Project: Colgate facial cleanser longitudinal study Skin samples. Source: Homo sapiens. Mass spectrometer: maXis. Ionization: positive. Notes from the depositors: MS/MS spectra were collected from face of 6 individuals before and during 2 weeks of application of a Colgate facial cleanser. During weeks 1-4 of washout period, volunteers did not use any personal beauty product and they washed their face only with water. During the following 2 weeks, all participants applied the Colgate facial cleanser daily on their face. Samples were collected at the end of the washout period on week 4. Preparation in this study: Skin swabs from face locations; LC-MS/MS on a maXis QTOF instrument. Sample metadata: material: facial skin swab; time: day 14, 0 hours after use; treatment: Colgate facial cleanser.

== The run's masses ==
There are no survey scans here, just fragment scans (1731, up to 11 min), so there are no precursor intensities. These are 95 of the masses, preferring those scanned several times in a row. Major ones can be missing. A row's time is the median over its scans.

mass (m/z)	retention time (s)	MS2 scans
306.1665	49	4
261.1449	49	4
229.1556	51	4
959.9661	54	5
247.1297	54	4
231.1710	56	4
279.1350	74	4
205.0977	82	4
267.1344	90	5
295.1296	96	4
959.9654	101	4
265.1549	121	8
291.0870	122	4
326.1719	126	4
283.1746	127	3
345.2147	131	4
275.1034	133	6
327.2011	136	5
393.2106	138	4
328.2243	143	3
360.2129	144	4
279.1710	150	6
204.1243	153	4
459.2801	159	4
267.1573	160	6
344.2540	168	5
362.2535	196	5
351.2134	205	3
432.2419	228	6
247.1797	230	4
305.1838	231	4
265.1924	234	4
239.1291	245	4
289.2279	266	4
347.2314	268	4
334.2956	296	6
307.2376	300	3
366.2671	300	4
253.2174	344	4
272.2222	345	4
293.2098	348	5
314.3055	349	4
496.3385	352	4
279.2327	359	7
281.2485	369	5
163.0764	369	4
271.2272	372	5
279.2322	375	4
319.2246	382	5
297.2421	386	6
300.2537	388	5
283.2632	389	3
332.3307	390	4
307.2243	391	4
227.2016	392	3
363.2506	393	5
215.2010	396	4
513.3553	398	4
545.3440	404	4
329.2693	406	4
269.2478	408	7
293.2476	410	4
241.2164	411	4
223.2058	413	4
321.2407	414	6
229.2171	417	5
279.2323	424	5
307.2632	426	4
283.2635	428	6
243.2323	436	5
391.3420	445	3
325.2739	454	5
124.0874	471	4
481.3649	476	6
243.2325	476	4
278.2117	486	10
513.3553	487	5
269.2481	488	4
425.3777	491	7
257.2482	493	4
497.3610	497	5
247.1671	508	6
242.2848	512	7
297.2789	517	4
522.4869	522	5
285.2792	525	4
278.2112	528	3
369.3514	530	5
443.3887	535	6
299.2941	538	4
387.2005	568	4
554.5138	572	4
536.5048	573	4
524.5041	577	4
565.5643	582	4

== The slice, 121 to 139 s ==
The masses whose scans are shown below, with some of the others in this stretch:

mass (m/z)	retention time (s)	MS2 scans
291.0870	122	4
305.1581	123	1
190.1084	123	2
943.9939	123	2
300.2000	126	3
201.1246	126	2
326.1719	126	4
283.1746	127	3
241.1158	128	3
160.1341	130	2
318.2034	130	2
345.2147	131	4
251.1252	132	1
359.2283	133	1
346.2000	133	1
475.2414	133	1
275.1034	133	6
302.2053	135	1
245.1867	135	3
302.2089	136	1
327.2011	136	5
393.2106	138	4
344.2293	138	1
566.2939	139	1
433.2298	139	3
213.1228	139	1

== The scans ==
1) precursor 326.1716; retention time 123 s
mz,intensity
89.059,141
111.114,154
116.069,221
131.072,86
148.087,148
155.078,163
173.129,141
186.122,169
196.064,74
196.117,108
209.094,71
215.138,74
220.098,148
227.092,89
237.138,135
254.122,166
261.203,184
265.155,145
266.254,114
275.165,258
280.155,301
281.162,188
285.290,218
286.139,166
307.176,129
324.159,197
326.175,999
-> Ion formula probably C20H24NO3+. This scan alone may not settle the call. Much of the strong signal is not assigned to this ion.

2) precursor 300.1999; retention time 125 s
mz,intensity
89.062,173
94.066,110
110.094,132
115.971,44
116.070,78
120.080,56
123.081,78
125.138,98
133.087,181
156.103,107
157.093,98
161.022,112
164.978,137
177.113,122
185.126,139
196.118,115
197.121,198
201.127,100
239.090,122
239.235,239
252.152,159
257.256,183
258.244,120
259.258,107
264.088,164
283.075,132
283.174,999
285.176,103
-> Ion formula C12H30NO7+; adduct and structure open. This scan alone may not settle the call.

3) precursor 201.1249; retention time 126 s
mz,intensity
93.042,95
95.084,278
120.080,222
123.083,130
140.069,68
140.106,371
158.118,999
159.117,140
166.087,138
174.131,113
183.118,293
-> Ion C9H17N2O3+, likely [M+H]+ of C9H16N2O3; structure open. (p = 0.81).
Peaks:
  m/z 95.084 C7H11+ loss of C2H6N2O3
  m/z 120.080 C8H10N+
  m/z 140.069 C7H10NO2+ loss of C2H7NO
  m/z 140.106 C8H14NO+ loss of CH3NO2
  m/z 158.118 C8H16NO2+ loss of HNCO
  m/z 166.087 C9H12NO2+ loss of H2O + NH3

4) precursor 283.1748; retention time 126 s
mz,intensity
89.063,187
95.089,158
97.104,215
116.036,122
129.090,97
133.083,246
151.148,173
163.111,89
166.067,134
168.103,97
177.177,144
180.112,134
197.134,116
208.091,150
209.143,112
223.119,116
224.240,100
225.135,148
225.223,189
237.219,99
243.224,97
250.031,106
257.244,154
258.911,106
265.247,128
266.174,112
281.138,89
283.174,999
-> Ion formula C12H27O7+; adduct and structure open. This scan alone may not settle the call. Much of the strong signal is not assigned to this ion.

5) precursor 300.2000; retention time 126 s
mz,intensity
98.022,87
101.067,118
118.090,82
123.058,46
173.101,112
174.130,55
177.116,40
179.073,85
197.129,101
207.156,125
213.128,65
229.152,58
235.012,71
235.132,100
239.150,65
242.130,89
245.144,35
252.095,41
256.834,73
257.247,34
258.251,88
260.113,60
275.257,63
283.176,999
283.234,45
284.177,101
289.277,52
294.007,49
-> Likely Hexaethylene glycol, OCCOCCOCCOCCOCCOCCO (C12H26O7, [M+NH4]+). (p = 0.86). Likely class: Organooxygen compounds. This scan alone may not settle the call.
Candidates for C12H26O7 [M+NH4]+, with the chance of each:
  0.86 Hexaethylene glycol, OCCOCCOCCOCCOCCOCCO
  0.14 something else
Peaks:
  m/z 239.150 C10H23O6+ (*OCCOCCOCCOCCOCCO)
  m/z 283.176 C12H27O7+ loss of NH3

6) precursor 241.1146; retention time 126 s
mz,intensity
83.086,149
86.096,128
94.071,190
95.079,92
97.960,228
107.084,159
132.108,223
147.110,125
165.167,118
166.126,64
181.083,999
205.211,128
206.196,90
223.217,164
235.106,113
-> Small ions: 86.096 C5H12N+, 83.086 C6H11+.

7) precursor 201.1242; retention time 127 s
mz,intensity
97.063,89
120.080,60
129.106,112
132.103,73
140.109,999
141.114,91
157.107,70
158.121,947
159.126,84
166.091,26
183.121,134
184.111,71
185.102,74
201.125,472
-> Ion formula C9H17N2O3+; adduct and structure open. This scan alone may not settle the call. Much of the strong signal is not assigned to this ion.

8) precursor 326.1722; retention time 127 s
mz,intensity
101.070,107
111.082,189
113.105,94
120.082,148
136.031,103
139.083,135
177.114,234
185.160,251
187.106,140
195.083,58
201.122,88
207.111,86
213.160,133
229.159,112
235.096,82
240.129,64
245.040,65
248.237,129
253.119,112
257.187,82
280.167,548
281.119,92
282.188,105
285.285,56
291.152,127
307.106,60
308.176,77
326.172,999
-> Ion formula probably C20H24NO3+. This scan alone may not settle the call.

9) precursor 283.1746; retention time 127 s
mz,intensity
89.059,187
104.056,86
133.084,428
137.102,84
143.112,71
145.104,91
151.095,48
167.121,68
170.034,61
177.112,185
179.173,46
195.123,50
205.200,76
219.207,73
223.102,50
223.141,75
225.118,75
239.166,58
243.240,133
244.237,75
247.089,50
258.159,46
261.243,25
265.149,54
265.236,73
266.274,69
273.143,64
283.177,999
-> Comes out with scan 5, and together they fit one molecule, C12H26O7, as [M+NH4]+ there and [M+H]+ here. So this ion is probably C12H27O7+.

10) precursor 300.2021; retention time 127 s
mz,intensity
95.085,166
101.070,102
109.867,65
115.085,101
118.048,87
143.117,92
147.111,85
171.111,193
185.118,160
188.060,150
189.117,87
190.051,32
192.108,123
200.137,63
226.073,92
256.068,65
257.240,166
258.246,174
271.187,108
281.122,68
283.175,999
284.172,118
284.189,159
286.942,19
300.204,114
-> Ion formula C12H30NO7+; adduct and structure open. This scan alone may not settle the call.

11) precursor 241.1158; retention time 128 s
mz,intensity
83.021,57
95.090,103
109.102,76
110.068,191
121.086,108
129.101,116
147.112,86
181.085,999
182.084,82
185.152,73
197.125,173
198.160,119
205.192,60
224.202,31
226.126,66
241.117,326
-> Losses from the precursor: CO2 to 197.125. Small ions: 147.112 C6H15N2O2+.

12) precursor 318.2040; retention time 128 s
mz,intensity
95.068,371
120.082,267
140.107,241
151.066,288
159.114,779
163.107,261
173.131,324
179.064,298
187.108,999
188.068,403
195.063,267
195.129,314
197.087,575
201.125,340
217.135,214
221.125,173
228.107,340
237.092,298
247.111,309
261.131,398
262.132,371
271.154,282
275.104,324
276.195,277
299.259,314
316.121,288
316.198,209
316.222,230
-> Losses from the precursor: C2H2O to 276.195. Small ions: 120.082 C8H10N+. Possible markers: 120.082 (phenylalanine immonium).

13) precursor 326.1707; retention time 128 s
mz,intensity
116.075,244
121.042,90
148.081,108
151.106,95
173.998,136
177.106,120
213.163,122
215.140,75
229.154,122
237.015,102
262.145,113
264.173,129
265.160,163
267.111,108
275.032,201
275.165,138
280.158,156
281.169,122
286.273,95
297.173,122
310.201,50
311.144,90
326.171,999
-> Ion formula probably C15H24N3O5+. This scan alone may not settle the call.

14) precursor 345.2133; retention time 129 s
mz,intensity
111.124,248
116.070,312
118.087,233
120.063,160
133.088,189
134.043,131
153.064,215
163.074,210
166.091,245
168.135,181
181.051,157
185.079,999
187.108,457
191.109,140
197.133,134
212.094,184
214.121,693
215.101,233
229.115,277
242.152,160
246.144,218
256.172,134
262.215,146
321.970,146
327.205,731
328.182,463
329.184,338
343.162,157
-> Ion formula probably C15H29N4O5+. This scan alone may not settle the call. (p = 0.76).
Peaks:
  m/z 116.070 C5H10NO2+
  m/z 118.087 C5H12NO2+
  m/z 187.108 C8H15N2O3+ loss of C7H14N2O2
  m/z 214.121 C14H16NO+
  m/z 215.101 C9H15N2O4+ loss of C6H14N2O
  m/z 246.144 C10H20N3O4+ loss of C5H9NO
  m/z 329.184 C14H25N4O5+ loss of CH4

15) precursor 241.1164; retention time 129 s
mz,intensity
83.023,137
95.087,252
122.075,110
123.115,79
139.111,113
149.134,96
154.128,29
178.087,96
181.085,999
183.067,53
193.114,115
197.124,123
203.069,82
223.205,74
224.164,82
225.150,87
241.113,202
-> Ranked ion formulas (unconfirmed): C11H17N2O4+ 0.14. Losses from the precursor: CH4S to 193.114. Small ions: 83.023 C3H3N2O+.

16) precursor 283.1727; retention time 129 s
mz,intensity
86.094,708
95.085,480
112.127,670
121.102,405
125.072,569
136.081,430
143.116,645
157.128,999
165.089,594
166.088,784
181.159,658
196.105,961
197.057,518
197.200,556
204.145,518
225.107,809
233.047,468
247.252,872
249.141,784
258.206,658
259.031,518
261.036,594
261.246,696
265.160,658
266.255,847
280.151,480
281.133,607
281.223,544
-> Comes out with scan 5, and the two masses fit one molecule, C12H26O7, as [M+NH4]+ there and [M+H]+ here. The ion is then C12H27O7+.

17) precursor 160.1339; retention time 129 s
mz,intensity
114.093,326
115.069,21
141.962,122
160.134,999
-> Ion formula probably C8H18NO2+. This scan alone may not settle the call.

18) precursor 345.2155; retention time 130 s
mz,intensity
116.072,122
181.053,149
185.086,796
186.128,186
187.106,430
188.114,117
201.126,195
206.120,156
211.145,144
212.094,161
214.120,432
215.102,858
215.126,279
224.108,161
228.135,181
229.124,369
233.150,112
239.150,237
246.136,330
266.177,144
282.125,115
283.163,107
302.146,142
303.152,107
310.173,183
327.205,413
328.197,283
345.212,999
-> Losses from the precursor: H2O to 327.205. Small ions: 116.072 C5H10NO2+.

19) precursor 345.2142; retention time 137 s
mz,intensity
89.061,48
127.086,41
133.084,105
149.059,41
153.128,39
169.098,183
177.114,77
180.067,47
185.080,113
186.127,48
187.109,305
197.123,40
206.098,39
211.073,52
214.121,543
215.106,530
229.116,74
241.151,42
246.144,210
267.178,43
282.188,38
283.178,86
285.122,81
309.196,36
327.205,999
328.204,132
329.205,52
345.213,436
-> Ion formula probably C14H33O9+. Another ion of the same compound would help confirm this.

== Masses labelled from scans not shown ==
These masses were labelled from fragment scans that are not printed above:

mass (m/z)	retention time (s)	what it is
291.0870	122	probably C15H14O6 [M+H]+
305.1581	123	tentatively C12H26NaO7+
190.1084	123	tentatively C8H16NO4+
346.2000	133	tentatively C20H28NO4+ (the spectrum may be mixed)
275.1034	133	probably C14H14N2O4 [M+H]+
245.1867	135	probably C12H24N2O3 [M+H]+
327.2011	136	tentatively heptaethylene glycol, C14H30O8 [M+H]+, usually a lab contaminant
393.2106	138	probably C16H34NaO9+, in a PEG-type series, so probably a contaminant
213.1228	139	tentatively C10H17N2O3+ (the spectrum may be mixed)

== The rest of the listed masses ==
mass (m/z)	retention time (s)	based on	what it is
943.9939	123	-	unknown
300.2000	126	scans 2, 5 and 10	likely Hexaethylene glycol, C12H26O7 [M+NH4]+, usually a lab contaminant
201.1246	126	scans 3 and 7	probably C9H16N2O3 [M+H]+
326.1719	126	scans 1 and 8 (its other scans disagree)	tentatively C20H24NO3+ (the spectrum may be mixed)
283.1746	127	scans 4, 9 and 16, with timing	probably [M+H]+ of the molecule that gives 300.2000 (likely Hexaethylene glycol), usually a lab contaminant
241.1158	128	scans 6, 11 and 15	unknown
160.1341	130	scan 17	tentatively C8H18NO2+
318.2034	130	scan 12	unknown
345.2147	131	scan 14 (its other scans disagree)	tentatively C15H29N4O5+
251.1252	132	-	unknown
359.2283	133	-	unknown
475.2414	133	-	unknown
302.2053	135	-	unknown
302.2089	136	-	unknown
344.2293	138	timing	probably [M+NH4]+ of the molecule that gives 327.2011 (tentatively heptaethylene glycol), usually a lab contaminant
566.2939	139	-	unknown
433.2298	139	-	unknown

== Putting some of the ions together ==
- At 126 s, 2 masses probably come from one molecule, likely Hexaethylene glycol (C12H26O7), usually a lab contaminant: 300.2000 [M+NH4]+ and 283.1746 [M+H]+.
- At 136 s, 2 masses probably come from one molecule, tentatively heptaethylene glycol (C14H30O8), usually a lab contaminant: 327.2011 [M+H]+ and 344.2293 [M+NH4]+.